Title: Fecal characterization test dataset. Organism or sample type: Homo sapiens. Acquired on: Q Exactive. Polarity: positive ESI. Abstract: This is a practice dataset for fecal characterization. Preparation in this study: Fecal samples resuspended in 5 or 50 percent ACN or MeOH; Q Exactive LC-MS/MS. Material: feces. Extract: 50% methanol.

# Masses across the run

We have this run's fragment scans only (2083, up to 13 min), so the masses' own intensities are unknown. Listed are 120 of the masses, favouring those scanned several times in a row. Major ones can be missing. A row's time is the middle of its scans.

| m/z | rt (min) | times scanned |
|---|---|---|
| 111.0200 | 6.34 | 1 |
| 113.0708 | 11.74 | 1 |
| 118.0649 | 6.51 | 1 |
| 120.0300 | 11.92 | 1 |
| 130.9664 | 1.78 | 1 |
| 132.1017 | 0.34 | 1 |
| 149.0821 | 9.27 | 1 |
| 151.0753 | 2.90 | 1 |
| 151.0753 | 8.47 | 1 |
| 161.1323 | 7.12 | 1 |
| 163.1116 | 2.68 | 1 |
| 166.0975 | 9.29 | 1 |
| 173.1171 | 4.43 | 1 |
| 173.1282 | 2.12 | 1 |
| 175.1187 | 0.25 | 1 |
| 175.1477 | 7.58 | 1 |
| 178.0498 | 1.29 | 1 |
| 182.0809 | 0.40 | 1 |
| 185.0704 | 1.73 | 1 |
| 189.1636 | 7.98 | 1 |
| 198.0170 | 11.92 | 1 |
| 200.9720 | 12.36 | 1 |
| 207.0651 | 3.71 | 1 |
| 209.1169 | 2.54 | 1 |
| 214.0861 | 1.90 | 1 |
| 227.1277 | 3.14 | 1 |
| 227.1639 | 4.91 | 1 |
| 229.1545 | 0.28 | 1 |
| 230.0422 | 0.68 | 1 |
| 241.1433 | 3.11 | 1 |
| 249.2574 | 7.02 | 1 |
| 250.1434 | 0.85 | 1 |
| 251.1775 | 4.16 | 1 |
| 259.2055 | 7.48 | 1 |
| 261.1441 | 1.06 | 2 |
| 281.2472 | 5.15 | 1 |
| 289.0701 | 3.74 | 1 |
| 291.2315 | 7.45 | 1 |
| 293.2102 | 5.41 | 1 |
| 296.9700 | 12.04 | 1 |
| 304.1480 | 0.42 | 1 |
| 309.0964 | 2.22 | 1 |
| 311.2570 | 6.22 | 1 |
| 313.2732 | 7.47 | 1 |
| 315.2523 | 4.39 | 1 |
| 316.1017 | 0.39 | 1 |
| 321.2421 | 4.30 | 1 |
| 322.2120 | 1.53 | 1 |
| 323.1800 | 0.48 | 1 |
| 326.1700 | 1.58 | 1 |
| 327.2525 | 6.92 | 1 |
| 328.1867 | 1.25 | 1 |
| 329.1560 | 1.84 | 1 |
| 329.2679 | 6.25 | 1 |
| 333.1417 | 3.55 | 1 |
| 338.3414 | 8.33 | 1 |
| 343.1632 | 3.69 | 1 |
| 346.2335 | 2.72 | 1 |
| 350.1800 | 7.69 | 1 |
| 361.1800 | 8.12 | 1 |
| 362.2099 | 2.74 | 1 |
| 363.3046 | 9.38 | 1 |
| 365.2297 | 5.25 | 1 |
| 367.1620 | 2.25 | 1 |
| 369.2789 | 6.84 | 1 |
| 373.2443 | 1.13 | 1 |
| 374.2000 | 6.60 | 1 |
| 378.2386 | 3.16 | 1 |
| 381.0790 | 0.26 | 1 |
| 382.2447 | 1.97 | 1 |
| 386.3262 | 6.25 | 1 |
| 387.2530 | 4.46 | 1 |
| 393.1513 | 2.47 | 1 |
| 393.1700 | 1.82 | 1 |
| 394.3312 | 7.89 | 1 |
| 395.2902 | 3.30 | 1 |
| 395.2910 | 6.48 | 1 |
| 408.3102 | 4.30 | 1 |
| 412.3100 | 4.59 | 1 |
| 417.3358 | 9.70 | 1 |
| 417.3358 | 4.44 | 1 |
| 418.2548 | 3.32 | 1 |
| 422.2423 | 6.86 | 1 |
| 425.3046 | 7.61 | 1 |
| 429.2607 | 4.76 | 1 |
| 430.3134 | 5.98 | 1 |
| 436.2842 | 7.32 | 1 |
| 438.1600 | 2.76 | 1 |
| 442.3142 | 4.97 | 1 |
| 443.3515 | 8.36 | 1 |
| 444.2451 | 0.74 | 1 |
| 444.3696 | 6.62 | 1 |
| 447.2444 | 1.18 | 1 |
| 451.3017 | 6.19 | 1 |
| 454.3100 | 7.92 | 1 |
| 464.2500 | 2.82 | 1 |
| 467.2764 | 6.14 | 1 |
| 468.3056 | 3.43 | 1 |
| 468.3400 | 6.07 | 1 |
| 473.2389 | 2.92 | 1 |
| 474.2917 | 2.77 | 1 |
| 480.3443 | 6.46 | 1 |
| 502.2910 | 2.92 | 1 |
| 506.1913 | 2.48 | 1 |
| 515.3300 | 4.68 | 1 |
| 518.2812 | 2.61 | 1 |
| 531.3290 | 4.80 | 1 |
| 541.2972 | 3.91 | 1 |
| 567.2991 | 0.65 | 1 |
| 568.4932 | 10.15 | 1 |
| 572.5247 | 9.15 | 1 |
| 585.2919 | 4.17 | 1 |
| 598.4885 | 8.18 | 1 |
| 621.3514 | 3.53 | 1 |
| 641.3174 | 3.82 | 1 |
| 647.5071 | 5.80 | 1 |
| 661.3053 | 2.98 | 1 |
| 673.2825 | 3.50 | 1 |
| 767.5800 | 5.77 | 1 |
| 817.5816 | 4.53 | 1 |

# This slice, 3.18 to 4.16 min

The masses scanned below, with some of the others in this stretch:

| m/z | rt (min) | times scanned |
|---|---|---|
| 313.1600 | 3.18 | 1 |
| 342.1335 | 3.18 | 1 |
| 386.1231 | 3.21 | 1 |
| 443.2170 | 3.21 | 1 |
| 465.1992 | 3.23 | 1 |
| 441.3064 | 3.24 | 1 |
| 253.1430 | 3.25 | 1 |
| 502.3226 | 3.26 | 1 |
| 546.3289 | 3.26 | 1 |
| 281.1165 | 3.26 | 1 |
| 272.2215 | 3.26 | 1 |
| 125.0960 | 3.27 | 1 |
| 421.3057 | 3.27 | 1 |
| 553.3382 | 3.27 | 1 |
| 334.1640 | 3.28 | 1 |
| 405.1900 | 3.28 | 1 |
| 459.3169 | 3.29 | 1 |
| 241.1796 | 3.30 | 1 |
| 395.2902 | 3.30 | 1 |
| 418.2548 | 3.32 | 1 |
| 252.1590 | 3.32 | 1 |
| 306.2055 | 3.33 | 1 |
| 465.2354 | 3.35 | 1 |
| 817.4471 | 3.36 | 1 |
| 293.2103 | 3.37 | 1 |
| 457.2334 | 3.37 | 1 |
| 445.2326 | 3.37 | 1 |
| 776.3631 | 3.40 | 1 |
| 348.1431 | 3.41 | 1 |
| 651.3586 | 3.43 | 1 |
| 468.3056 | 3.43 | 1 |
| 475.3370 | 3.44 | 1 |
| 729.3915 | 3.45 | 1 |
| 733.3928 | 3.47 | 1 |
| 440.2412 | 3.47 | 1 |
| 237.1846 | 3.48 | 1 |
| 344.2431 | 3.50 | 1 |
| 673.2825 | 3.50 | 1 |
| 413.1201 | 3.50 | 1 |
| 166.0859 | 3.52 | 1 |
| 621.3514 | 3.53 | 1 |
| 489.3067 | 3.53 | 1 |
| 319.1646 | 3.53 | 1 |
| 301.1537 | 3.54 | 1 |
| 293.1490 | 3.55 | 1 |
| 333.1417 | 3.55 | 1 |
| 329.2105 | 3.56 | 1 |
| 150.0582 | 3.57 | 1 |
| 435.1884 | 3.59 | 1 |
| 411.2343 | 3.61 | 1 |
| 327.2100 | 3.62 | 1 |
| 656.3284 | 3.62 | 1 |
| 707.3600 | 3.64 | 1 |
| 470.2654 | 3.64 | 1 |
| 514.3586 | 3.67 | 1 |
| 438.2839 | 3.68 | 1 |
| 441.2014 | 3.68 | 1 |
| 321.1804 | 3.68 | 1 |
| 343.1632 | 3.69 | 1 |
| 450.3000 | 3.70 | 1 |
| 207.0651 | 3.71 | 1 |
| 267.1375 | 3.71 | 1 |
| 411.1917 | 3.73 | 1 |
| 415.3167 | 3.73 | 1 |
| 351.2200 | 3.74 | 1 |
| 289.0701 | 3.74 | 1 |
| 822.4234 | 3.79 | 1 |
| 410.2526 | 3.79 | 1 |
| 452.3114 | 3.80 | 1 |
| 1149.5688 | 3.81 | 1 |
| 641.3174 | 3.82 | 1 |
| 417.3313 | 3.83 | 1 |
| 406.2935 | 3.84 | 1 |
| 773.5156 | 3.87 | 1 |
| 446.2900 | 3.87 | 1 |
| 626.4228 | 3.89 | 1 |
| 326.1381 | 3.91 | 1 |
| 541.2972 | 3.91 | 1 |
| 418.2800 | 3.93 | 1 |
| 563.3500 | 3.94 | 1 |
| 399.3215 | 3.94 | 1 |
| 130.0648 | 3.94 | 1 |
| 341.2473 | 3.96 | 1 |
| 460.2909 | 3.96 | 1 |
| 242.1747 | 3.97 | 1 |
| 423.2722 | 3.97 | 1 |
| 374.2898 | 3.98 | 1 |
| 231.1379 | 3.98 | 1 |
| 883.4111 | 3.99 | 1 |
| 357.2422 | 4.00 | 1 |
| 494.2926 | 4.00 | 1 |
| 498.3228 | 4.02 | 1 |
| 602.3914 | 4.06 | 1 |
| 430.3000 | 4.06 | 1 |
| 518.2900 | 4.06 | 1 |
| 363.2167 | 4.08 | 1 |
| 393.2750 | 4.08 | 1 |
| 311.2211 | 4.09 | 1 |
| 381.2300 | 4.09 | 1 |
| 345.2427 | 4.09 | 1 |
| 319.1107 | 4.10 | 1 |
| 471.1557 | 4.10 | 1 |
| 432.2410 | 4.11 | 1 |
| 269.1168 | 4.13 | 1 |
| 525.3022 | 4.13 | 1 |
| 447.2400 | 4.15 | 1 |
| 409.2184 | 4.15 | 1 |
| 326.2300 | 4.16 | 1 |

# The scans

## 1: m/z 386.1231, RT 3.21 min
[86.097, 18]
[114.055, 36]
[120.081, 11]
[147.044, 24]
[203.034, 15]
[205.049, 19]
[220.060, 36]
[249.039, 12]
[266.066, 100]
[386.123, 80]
Composition C20H20NO7+; not identified further. Class: Flavonoids.
Assigned peaks: 86.097: C5H12N+; 114.055: C5H8NO2+; 120.081: C8H10N+; 147.044: C9H7O2+; 203.034: C11H7O4+; 205.049: C11H9O4+; 220.060: C11H10NO4+; 249.039: C12H9O6+; 266.066: C12H12NO6+; 386.123: C20H20NO7+ (precursor)

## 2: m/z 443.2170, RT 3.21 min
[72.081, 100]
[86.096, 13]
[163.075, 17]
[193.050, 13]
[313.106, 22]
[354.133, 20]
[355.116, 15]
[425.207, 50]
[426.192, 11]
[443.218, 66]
Composition C24H31N2O6+; not identified further.
Assigned peaks: 72.081: C4H10N+; 86.096: C5H12N+; 163.075: C10H11O2+; 193.050: C10H9O4+; 313.106: C18H17O5+; 354.133: C20H20NO5+ loss of C4H11NO; 355.116: C20H19O6+ loss of C4H12N2; 425.207: C24H29N2O5+ loss of H2O; 426.192: C24H28NO6+ loss of NH3; 443.218: C24H31N2O6+ (precursor)

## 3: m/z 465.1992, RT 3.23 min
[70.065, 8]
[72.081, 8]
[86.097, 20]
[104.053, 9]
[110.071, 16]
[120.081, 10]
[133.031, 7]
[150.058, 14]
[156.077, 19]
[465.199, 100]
Composition C24H30N2NaO6+; not identified further. This ion alone may not settle the call.
Assigned peaks: 70.065: C4H8N+; 72.081: C4H10N+; 86.097: C5H12N+; 120.081: C8H10N+; 465.199: C24H30N2NaO6+ (precursor)

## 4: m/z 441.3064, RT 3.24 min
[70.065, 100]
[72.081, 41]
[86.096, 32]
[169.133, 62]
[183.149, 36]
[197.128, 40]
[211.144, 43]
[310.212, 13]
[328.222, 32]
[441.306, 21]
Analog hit: diprotin A | CCC(C)C(N)C(=O)N1CCCC1C(=O)NC(C(=O)O)C(C)CC | [M+H]+ | delta +99.0684 | +C5H9NO. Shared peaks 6, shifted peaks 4. That gives C22H40N4O5 ([M+H]+). The link is tentative.
Assigned peaks: 70.065: C4H8N+; 72.081: C4H10N+; 86.096: C5H12N+; 169.133: C9H17N2O+; 183.149: C10H19N2O+; 197.128: C10H17N2O2+; 211.144: C11H19N2O2+; 310.212: C16H28N3O3+; 328.222: C16H30N3O4+; 441.306: C22H41N4O5+ (precursor)

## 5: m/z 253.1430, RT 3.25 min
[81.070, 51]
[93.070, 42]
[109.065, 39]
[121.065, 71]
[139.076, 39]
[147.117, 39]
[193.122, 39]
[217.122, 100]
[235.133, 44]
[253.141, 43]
Composition C14H21O4+; not identified further.
Assigned peaks: 81.070: C6H9+; 93.070: C7H9+; 109.065: C7H9O+; 121.065: C8H9O+; 139.076: C8H11O2+; 147.117: C11H15+; 193.122: C12H17O2+ loss of C2H4O2; 217.122: C14H17O2+ loss of 2 H2O; 235.133: C14H19O3+ loss of H2O; 253.141: C14H21O4+ (precursor)

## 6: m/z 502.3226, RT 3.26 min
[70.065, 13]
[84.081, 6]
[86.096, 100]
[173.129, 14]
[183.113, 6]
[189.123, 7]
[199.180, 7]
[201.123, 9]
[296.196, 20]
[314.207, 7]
C23H44N5O7+; most likely C23H43N5O7 as [M+H]+. No structure assigned. Class: Polypeptides.
Assigned peaks: 70.065: C4H8N+; 84.081: C5H10N+; 86.096: C5H12N+; 173.129: C8H17N2O2+; 183.113: C9H15N2O2+; 189.123: C8H17N2O3+; 199.180: C11H23N2O+; 201.123: C9H17N2O3+; 296.196: C15H26N3O3+; 314.207: C15H28N3O4+

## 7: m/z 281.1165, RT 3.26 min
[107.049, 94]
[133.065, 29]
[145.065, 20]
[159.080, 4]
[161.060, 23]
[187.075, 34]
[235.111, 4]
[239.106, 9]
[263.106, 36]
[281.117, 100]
Composition C18H17O3+; not identified further.
Assigned peaks: 107.049: C7H7O+; 133.065: C9H9O+; 145.065: C10H9O+; 159.080: C11H11O+; 161.060: C10H9O2+; 187.075: C12H11O2+ loss of C6H6O; 235.111: C17H15O+ loss of CH2O2; 239.106: C16H15O2+ loss of C2H2O; 263.106: C18H15O2+ loss of H2O; 281.117: C18H17O3+ (precursor)

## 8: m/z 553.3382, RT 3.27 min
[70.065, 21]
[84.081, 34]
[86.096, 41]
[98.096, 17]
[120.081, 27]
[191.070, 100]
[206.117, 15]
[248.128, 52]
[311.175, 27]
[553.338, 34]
C31H45N4O5+; most likely C31H44N4O5 as [M+H]+. No structure assigned. This scan alone may not settle the call.
Assigned peaks: 70.065: C4H8N+; 84.081: C5H10N+; 86.096: C5H12N+; 98.096: C6H12N+; 120.081: C8H10N+; 191.070: C11H11O3+; 206.117: C12H16NO2+; 248.128: C14H18NO3+; 311.175: C19H23N2O2+; 553.338: C31H45N4O5+ (precursor)

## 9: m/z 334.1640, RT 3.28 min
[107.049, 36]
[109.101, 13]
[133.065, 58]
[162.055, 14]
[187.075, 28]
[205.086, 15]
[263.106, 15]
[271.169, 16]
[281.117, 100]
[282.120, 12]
C18H24NO5+; most likely C18H20O5 as [M+NH4]+. No structure assigned.
Assigned peaks: 107.049: C7H7O+; 109.101: C8H13+; 133.065: C9H9O+; 162.055: C9H8NO2+; 187.075: C12H11O2+; 205.086: C12H13O3+; 263.106: C18H15O2+; 281.117: C18H17O3+ loss of 2 H2O + NH3

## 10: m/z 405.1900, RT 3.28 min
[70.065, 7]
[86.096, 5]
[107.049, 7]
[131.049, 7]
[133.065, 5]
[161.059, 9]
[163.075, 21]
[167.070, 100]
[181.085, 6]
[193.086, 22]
Composition C22H29O7+; not identified further.
Assigned peaks: 107.049: C7H7O+; 131.049: C9H7O+; 133.065: C9H9O+; 161.059: C10H9O2+; 163.075: C10H11O2+; 167.070: C9H11O3+; 181.085: C10H13O3+; 193.086: C11H13O3+

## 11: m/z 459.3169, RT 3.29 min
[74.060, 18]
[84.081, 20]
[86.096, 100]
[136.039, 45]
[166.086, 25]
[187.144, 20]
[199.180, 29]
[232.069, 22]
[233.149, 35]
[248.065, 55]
C22H43N4O6+; most likely C22H42N4O6 as [M+H]+. No structure assigned.
Assigned peaks: 74.060: C3H8NO+; 84.081: C5H10N+; 86.096: C5H12N+; 136.039: C7H6NO2+; 166.086: C9H12NO2+; 187.144: C9H19N2O2+; 199.180: C11H23N2O+; 232.069: C8H12N2O6+•; 233.149: C10H21N2O4+

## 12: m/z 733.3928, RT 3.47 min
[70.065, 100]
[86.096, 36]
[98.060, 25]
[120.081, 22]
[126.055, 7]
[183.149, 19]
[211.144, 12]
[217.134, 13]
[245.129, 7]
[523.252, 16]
Low-mass fragments fit 126.055 C6H8NO2+, 120.081 C8H10N+, 98.060 C5H8NO+, 86.096 C5H12N+, 70.065 C4H8N+.

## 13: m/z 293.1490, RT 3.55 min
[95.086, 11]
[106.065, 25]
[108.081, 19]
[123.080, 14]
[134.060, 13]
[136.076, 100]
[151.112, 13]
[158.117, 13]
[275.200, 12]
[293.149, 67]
Best ion formula, uncertain: C15H21N2O4+. The call may need more than this one scan.
Assigned peaks: 95.086: C7H11+; 106.065: C7H8N+; 108.081: C7H10N+; 123.080: C8H11O+; 134.060: C8H8NO+; 136.076: C8H10NO+; 151.112: C10H15O+; 158.117: C8H16NO2+; 293.149: C15H21N2O4+ (precursor)

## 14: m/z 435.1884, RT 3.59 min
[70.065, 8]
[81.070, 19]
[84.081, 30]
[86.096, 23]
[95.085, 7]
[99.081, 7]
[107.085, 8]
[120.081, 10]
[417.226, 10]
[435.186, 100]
Low-mass fragments fit 120.081 C8H10N+, 107.085 C8H11+, 99.081 C6H11O+, 95.085 C7H11+, 86.096 C5H12N+, 84.081 C5H10N+, 81.070 C6H9+, 70.065 C4H8N+.

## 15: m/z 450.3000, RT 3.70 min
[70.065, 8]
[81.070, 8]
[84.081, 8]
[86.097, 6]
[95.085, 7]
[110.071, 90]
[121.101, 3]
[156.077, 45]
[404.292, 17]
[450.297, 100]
Low-mass fragments fit 156.077 C6H10N3O2+, 110.071 C5H8N3+, 95.085 C7H11+, 86.097 C5H12N+, 84.081 C5H10N+, 81.070 C6H9+, 70.065 C4H8N+.

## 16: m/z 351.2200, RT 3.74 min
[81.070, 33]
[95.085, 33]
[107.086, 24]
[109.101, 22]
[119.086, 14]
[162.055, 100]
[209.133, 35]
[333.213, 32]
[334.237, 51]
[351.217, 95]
Low-mass fragments fit 119.086 C9H11+, 109.101 C8H13+, 107.086 C8H11+, 95.085 C7H11+, 81.070 C6H9+.

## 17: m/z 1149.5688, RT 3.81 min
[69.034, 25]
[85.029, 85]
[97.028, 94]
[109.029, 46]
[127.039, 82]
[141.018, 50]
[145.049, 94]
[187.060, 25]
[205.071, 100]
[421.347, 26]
Tentatively CC(=O)OC1CC(C)(C)CC2C3=CCC4C5(C)CCC(OC6OC(C(=O)O)C(O)C(OC7OCC(O)C(O)C7OC7OC(CO)C(O)C(O)C7O)C6OC6OC(CO)C(O)C(O)C6O)C(C)(C)C5CCC4(C)C3(C)CC(O)C12CO or a related isomer (C55H88O25, [M+H]+).
Assigned peaks: 69.034: C4H5O+; 85.029: C4H5O2+; 97.028: C5H5O2+; 109.029: C6H5O2+; 127.039: C6H7O3+; 141.018: C6H5O4+; 145.049: C6H9O4+; 187.060: C8H11O5+; 205.071: C8H13O6+; 421.347: C30H45O+

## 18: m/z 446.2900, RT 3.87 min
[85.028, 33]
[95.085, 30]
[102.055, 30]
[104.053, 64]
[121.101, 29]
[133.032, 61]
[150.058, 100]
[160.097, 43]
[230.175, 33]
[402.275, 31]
Low-mass fragments fit 160.097 C7H14NO3+, 121.101 C9H13+, 102.055 C4H8NO2+, 95.085 C7H11+, 85.028 C4H5O2+.

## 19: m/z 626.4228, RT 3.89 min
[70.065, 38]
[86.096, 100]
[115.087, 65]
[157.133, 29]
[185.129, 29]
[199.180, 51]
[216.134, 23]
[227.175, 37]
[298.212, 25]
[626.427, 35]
C30H56N7O7+; most likely C30H55N7O7 as [M+H]+. No structure assigned. Class: Carboxylic acids and derivatives.
Assigned peaks: 70.065: C4H8N+; 86.096: C5H12N+; 115.087: C5H11N2O+; 157.133: C8H17N2O+; 185.129: C9H17N2O2+; 199.180: C11H23N2O+; 216.134: C9H18N3O3+; 227.175: C12H23N2O2+; 298.212: C15H28N3O3+; 626.427: C30H56N7O7+ (precursor)

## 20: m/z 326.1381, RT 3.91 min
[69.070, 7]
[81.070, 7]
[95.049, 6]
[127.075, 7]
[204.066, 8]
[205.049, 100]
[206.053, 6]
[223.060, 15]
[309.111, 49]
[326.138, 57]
Composition C19H20NO4+; not identified further.
Assigned peaks: 69.070: C5H9+; 81.070: C6H9+; 95.049: C6H7O+; 127.075: C7H11O2+; 204.066: C11H10NO3+; 205.049: C11H9O4+; 309.111: C19H17O4+ loss of NH3; 326.138: C19H20NO4+ (precursor)

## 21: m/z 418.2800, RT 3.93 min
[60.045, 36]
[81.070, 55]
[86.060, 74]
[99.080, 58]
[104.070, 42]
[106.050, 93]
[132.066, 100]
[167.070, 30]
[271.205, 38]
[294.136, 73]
Best ion formula, uncertain: C21H40NO7+. This ion alone may not settle the call.
Assigned peaks: 60.045: C2H6NO+; 81.070: C6H9+; 86.060: C4H8NO+; 99.080: C6H11O+; 104.070: C4H10NO2+; 106.050: C3H8NO3+; 132.066: C5H10NO3+; 167.070: C9H11O3+; 271.205: C19H27O+

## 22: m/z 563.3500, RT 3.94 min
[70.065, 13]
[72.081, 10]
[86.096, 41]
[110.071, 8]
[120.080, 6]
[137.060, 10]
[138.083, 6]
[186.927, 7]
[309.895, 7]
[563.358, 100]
Low-mass fragments fit 120.080 C8H10N+, 110.071 C5H8N3+, 86.096 C5H12N+, 72.081 C4H10N+, 70.065 C4H8N+.

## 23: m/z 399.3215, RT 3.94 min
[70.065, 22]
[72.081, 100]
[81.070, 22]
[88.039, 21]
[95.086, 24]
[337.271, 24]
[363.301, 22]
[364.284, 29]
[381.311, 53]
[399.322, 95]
Best ion formula, uncertain: C22H43N2O4+. This ion alone may not settle the call.
Assigned peaks: 70.065: C4H8N+; 72.081: C4H10N+; 81.070: C6H9+; 88.039: C3H6NO2+; 95.086: C7H11+; 363.301: C22H39N2O2+ loss of 2 H2O; 364.284: C22H38NO3+ loss of H2O + NH3; 381.311: C22H41N2O3+ loss of H2O; 399.322: C22H43N2O4+ (precursor)

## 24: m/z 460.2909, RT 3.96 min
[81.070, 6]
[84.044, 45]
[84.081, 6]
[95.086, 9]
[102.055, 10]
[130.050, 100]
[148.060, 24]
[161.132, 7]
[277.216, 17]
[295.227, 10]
C23H42NO8+; most likely C23H41NO8 as [M+H]+. No structure assigned. Class: Carboxylic acids and derivatives.
Assigned peaks: 81.070: C6H9+; 84.044: C4H6NO+; 84.081: C5H10N+; 95.086: C7H11+; 102.055: C4H8NO2+; 130.050: C5H8NO3+; 148.060: C5H10NO4+; 161.132: C12H17+; 277.216: C18H29O2+; 295.227: C18H31O3+

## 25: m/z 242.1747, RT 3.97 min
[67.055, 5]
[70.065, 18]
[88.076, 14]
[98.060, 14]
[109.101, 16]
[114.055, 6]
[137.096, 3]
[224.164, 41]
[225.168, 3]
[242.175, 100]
Composition C13H24NO3+; not identified further.
Assigned peaks: 67.055: C5H7+; 70.065: C4H8N+; 88.076: C4H10NO+; 98.060: C5H8NO+; 109.101: C8H13+; 114.055: C5H8NO2+; 137.096: C9H13O+; 224.164: C13H22NO2+ loss of H2O; 242.175: C13H24NO3+ (precursor)

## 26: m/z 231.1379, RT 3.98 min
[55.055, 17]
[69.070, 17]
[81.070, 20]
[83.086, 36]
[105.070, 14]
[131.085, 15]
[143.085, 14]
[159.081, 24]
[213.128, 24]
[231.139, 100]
Composition C15H19O2+; not identified further.
Assigned peaks: 55.055: C4H7+; 69.070: C5H9+; 81.070: C6H9+; 83.086: C6H11+; 105.070: C8H9+; 131.085: C10H11+; 143.085: C11H11+ loss of C4H8O2; 159.081: C11H11O+ loss of C4H8O; 213.128: C15H17O+ loss of H2O; 231.139: C15H19O2+ (precursor)

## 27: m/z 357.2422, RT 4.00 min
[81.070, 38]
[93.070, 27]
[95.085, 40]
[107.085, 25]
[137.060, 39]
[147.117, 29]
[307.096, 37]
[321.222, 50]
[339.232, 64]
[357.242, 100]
Formula only (level 4): ion C23H33O3+; adduct uncertain.
Assigned peaks: 81.070: C6H9+; 93.070: C7H9+; 95.085: C7H11+; 107.085: C8H11+; 137.060: C8H9O2+; 147.117: C11H15+; 321.222: C23H29O+ loss of 2 H2O; 339.232: C23H31O2+ loss of H2O; 357.242: C23H33O3+ (precursor)

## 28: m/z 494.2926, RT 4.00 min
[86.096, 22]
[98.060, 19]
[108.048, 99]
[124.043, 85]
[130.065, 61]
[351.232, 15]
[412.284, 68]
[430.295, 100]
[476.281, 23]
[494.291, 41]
C27H44NO5S+; most likely C27H43NO5S as [M+H]+. No structure assigned. Class: Steroids and steroid derivatives.
Assigned peaks: 86.096: C5H12N+; 98.060: C5H8NO+; 108.048: C3H10NOS+; 124.043: C3H10NO2S+; 130.065: C9H8N+; 351.232: C24H31O2+; 412.284: C26H38NO3+; 430.295: C26H40NO4+ loss of CH4OS; 476.281: C27H42NO4S+ loss of H2O; 494.291: C27H44NO5S+ (precursor)
Possible structures for C27H43NO5S [M+H]+ (probability): CC(CCC(=O)NCCS(C)=O)C1CCC2C3C(=O)CC4CC(O)CCC4(C)C3CC(=O)C12C (in silico) (0.13); other (0.87)

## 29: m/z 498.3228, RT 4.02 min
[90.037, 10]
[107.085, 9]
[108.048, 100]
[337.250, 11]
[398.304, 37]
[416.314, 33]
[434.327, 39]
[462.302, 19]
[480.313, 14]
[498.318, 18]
C27H48NO5S+; most likely C27H47NO5S as [M+H]+. No structure assigned. Class: Steroids and steroid derivatives.
Assigned peaks: 90.037: C3H8NS+; 107.085: C8H11+; 108.048: C3H10NOS+; 398.304: C26H40NO2+; 416.314: C26H42NO3+; 434.327: C26H44NO4+ loss of CH4OS; 462.302: C27H44NO3S+ loss of 2 H2O; 480.313: C27H46NO4S+ loss of H2O
Possible structures for C27H47NO5S [M+H]+ (probability): CC(CCC(=O)NCCS(C)=O)C1CCC2C3C(O)CC4CC(O)CCC4(C)C3CC(O)C12C (0.19); CC(CCC(=O)NCCS(C)=O)C1CCC2C3C(O)C(O)C4CC(O)CCC4(C)C3CCC12C (in silico) (0.11); other (0.70)

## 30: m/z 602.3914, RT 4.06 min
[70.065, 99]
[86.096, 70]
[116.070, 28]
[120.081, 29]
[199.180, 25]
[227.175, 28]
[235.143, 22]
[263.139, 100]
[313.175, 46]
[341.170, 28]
C32H52N5O6+; most likely C32H51N5O6 as [M+H]+. No structure assigned. Class: Polypeptides.
Assigned peaks: 70.065: C4H8N+; 86.096: C5H12N+; 116.070: C5H10NO2+; 120.081: C8H10N+; 199.180: C11H23N2O+; 227.175: C12H23N2O2+; 235.143: C13H19N2O2+; 263.139: C14H19N2O3+; 341.170: C16H25N2O6+

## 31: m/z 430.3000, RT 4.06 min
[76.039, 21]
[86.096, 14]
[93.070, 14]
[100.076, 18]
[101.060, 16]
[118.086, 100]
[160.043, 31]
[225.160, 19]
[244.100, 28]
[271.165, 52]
Low-mass fragments fit 118.086 C5H12NO2+, 101.060 C5H9O2+, 100.076 C5H10NO+, 93.070 C7H9+, 86.096 C5H12N+, 76.039 C2H6NO2+.

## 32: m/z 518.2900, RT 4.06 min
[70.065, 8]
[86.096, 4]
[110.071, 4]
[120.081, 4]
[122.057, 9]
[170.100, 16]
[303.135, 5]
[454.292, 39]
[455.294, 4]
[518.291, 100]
Tentatively CC(CCC(=O)NCCS(C)=O)C1CCC2C3C(=O)CC4CC(O)CCC4(C)C3CC(O)C12C (C27H45NO5S, [M+Na]+). Class: Steroids and steroid derivatives. This ion alone may not settle the call.
Assigned peaks: 70.065: C4H8N+; 86.096: C5H12N+; 120.081: C8H10N+; 122.057: C5H9NNaO+; 170.100: C9H16NS+; 454.292: C26H41NNaO4+ loss of CH4OS; 518.291: C27H45NNaO5S+ (precursor)

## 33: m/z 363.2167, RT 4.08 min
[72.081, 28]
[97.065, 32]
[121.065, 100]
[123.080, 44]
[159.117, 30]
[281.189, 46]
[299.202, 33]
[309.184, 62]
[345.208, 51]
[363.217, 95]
C21H31O5+; most likely C21H30O5 as [M+H]+. No structure assigned. Class: Steroids and steroid derivatives.
Assigned peaks: 97.065: C6H9O+; 121.065: C8H9O+; 123.080: C8H11O+; 159.117: C12H15+; 281.189: C20H25O+; 299.202: C20H27O2+ loss of CH2O2 + H2O; 309.184: C21H25O2+ loss of 3 H2O; 363.217: C21H31O5+ (precursor)
Possible structures for C21H30O5 [M+H]+ (probability): 18-hydroxycorticosterone, CC12CCC(=O)C=C1CCC1C2C(O)CC2(CO)C(C(=O)CO)CCC12 (0.24); CC12CCC(=O)C=C1CCC1C2C(O)CC2(C)C(C(O)C(=O)O)CCC12 (0.12); CC12CCC(=O)C=C1CCC1C3CCC(O)(C(=O)CO)C3(C)CCC12O (0.11); Hydrocortisone, CC12CCC(=O)C=C1CCC1C2C(O)CC2(C)C1CCC2(O)C(=O)CO (0.09); 6-Hydroxycorticosterone, CC12CCC(=O)C=C1C(O)CC1C2C(O)CC2(C)C(C(=O)CO)CCC12 (0.06); other (0.38)

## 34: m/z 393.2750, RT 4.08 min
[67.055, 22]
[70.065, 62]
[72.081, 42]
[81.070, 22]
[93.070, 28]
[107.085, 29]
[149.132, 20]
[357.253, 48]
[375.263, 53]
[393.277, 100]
Best ion formula, uncertain: C22H37N2O4+.
Assigned peaks: 67.055: C5H7+; 70.065: C4H8N+; 72.081: C4H10N+; 81.070: C6H9+; 93.070: C7H9+; 107.085: C8H11+; 149.132: C11H17+; 357.253: C22H33N2O2+ loss of 2 H2O; 375.263: C22H35N2O3+ loss of H2O; 393.277: C22H37N2O4+ (precursor)

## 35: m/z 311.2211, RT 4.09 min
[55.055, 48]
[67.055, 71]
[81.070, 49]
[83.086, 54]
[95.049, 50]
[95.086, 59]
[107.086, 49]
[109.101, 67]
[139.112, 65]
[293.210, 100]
Composition C18H31O4+; not identified further.
Assigned peaks: 55.055: C4H7+; 67.055: C5H7+; 81.070: C6H9+; 83.086: C6H11+; 95.049: C6H7O+; 95.086: C7H11+; 107.086: C8H11+; 109.101: C8H13+; 139.112: C9H15O+; 293.210: C18H29O3+ loss of H2O

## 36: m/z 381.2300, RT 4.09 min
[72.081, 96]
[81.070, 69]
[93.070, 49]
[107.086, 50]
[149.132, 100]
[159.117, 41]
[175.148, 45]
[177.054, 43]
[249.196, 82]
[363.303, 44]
Tentative formulas, best first: C21H34ClN2O2+ 0.14. Low-mass fragments fit 159.117 C12H15+, 149.132 C11H17+, 107.086 C8H11+, 93.070 C7H9+, 81.070 C6H9+, 72.081 C4H10N+.

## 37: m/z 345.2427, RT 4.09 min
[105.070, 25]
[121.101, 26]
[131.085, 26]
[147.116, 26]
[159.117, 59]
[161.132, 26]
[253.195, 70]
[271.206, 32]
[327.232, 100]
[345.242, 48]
Composition C22H33O3+; not identified further.
Assigned peaks: 105.070: C8H9+; 121.101: C9H13+; 131.085: C10H11+; 147.116: C11H15+; 159.117: C12H15+; 161.132: C12H17+; 253.195: C19H25+ loss of C3H8O3; 271.206: C19H27O+ loss of C3H6O2; 327.232: C22H31O2+ loss of H2O; 345.242: C22H33O3+ (precursor)
Possible structures (probability): Dinorhyocholic acid, CC(C(=O)O)C1CCC2C3C(O)C(O)C4CC(O)CCC4(C)C3CCC12C as [M+H-2H2O]+ (0.17); CC1C(=O)OC2CC3C4CCC5CC6OC6CC5(C)C4CCC3(C)C21 as [M+H]+ (0.09); CC1C(=O)OC2CC3C4CCC5CC(O)C(O)CC5(C)C4CCC3(C)C21 as [M+H-H2O]+ (0.07); CC(C(=O)O)C1CCC2C3CC(=O)C45CC4CCC5(C)C3CCC12C as [M+H]+ (0.04); CC1C(=O)OC2CC3C4CCC5CC(=O)CCC5(C)C4CCC3(C)C21 as [M+H]+ (0.04); other (0.59)

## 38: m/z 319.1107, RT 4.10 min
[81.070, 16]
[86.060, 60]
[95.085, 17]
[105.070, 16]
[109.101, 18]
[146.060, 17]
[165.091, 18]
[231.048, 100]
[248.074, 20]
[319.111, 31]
Tentative formulas, best first: C16H19N2O3S+ 0.77; C10H20N2NaO8+ 0.12. If right, neutral C16H18N2O3S, [M+H]+. Under C16H19N2O3S+: assigned product ions: 248.074 C13H14NO2S+, 231.048 C13H11O2S+, 165.091 C10H13O2+, 146.060 C9H8NO+, 109.101 C8H13+, 105.070 C8H9+, 95.085 C7H11+, 86.060 C4H8NO+, 81.070 C6H9+.

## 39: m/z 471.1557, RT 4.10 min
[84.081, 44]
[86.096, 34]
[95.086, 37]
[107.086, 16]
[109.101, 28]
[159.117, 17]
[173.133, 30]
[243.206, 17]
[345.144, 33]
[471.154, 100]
Low-mass fragments fit 173.133 C13H17+, 159.117 C12H15+, 109.101 C8H13+, 107.086 C8H11+, 95.086 C7H11+, 86.096 C5H12N+, 84.081 C5H10N+.

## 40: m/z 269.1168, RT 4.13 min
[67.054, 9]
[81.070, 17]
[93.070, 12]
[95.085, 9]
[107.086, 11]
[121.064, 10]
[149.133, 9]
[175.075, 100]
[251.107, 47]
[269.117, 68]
Composition C17H17O3+; not identified further.
Assigned peaks: 67.054: C5H7+; 81.070: C6H9+; 93.070: C7H9+; 95.085: C7H11+; 107.086: C8H11+; 121.064: C8H9O+; 175.075: C11H11O2+ loss of C6H6O; 251.107: C17H15O2+ loss of H2O; 269.117: C17H17O3+ (precursor)

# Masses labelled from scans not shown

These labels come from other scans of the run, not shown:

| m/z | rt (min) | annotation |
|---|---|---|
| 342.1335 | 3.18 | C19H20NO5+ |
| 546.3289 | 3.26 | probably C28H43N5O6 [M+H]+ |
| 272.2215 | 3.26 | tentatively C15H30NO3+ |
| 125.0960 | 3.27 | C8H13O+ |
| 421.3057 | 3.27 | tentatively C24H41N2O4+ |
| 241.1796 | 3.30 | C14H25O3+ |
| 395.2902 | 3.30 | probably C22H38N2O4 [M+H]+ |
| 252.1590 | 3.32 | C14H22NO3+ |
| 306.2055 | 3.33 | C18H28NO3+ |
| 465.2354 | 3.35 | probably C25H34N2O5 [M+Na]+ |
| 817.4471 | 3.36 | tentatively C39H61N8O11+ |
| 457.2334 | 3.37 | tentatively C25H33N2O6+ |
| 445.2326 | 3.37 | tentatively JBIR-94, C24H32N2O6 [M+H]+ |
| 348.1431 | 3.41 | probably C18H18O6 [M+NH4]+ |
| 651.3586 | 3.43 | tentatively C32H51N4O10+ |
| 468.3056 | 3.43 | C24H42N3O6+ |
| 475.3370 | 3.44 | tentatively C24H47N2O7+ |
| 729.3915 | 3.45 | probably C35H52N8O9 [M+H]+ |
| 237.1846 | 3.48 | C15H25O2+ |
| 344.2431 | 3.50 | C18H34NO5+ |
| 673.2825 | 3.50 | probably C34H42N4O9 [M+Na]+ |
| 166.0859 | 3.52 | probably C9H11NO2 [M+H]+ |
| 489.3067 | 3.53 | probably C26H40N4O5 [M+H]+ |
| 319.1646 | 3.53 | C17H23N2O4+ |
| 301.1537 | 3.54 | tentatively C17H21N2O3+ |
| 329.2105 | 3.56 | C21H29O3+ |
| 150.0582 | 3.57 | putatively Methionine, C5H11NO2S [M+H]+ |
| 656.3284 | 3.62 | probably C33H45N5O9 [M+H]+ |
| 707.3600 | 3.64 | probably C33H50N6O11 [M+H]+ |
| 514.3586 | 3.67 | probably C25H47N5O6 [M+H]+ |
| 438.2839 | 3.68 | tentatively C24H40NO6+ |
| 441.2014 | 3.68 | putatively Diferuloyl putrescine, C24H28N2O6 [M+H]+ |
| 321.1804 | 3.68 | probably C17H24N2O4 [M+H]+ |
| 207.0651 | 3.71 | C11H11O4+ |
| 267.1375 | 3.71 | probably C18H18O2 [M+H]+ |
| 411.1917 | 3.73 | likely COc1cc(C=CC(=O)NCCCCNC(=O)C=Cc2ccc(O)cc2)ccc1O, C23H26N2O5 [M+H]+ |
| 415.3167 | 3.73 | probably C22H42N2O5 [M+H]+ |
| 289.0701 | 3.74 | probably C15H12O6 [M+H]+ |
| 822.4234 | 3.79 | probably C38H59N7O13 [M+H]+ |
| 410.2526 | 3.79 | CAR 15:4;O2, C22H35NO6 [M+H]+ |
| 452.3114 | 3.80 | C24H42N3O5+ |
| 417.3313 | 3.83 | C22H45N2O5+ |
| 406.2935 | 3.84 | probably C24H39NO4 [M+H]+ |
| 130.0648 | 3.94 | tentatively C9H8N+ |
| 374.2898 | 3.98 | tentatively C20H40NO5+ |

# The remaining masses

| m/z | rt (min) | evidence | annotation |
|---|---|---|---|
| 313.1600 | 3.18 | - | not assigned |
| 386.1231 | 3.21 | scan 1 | C20H20NO7+ |
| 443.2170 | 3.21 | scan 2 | C24H31N2O6+ |
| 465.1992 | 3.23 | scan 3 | probably C24H30N2NaO6+ |
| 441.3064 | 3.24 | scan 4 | probably C22H40N4O5 [M+H]+ |
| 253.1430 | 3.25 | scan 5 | C14H21O4+ |
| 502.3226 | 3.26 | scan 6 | probably C23H43N5O7 [M+H]+ |
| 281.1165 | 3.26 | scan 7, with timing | probably [M+H-2H2O]+ of the molecule that gives 334.1640 (C18H20O5) |
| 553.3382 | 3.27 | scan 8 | probably C31H44N4O5 [M+H]+ |
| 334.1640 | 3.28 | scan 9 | probably C18H20O5 [M+NH4]+ |
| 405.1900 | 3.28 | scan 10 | C22H29O7+ |
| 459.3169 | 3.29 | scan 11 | probably C22H42N4O6 [M+H]+ |
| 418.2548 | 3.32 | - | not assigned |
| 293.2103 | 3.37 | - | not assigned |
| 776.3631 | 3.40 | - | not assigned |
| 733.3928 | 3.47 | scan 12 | not assigned |
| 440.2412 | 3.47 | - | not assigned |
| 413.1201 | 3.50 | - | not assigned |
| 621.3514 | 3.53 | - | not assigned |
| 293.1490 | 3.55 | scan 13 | tentatively C15H21N2O4+ |
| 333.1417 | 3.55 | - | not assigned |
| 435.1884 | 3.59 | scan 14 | not assigned |
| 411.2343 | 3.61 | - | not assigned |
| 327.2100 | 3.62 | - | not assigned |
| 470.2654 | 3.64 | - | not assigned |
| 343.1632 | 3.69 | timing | probably [M+Na]+ of the molecule that gives 321.1804 (C17H24N2O4) |
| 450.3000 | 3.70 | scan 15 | not assigned |
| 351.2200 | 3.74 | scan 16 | not assigned |
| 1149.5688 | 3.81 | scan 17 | tentatively CC(=O)OC1CC(C)(C)CC2C3=CCC4C5(C)CCC(OC6OC(C(=O)O)C(O)C(OC7OCC(O)C(O)C7OC7OC(CO)C(O)C(O)C7O)C6OC6OC(CO)C(O)C(O)C6O)C(C)(C)C5CCC4(C)C3(C)CC(O)C12CO or an isomer, C55H88O25 [M+H]+ |
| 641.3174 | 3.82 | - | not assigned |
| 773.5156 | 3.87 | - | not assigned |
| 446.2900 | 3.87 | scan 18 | not assigned |
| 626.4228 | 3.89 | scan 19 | probably C30H55N7O7 [M+H]+ |
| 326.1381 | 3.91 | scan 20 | C19H20NO4+ |
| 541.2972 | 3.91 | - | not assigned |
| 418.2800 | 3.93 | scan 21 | tentatively C21H40NO7+ |
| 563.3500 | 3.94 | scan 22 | not assigned |
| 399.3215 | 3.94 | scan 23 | tentatively C22H43N2O4+ |
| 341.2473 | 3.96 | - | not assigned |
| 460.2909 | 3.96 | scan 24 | probably C23H41NO8 [M+H]+ |
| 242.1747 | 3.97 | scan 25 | C13H24NO3+ |
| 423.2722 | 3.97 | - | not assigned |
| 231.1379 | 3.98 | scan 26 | C15H19O2+ |
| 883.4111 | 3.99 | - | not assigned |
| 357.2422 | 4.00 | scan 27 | C23H33O3+ |
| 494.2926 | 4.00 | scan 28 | probably C27H43NO5S [M+H]+ |
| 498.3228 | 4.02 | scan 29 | probably C27H47NO5S [M+H]+ |
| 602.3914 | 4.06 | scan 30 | probably C32H51N5O6 [M+H]+ |
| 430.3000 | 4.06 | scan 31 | not assigned |
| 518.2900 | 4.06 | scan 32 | tentatively CC(CCC(=O)NCCS(C)=O)C1CCC2C3C(=O)CC4CC(O)CCC4(C)C3CC(O)C12C, C27H45NO5S [M+Na]+ |
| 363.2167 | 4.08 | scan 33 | probably C21H30O5 [M+H]+ |
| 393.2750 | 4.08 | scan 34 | tentatively C22H37N2O4+ |
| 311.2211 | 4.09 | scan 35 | C18H31O4+ |
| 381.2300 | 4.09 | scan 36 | not assigned |
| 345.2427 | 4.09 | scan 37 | C22H33O3+ |
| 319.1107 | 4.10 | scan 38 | not assigned |
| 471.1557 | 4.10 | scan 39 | not assigned |
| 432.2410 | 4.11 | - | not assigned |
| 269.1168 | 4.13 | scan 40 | C17H17O3+ |
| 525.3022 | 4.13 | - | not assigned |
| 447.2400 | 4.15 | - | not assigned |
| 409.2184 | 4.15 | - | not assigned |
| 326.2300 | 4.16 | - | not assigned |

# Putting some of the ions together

- At 3.28 min, 2 masses probably come from one molecule, C18H20O5: 334.1640 [M+NH4]+ and 281.1165 [M+H-2H2O]+.
- At 3.68 min, 2 masses probably come from one molecule, C17H24N2O4: 321.1804 [M+H]+ and 343.1632 [M+Na]+.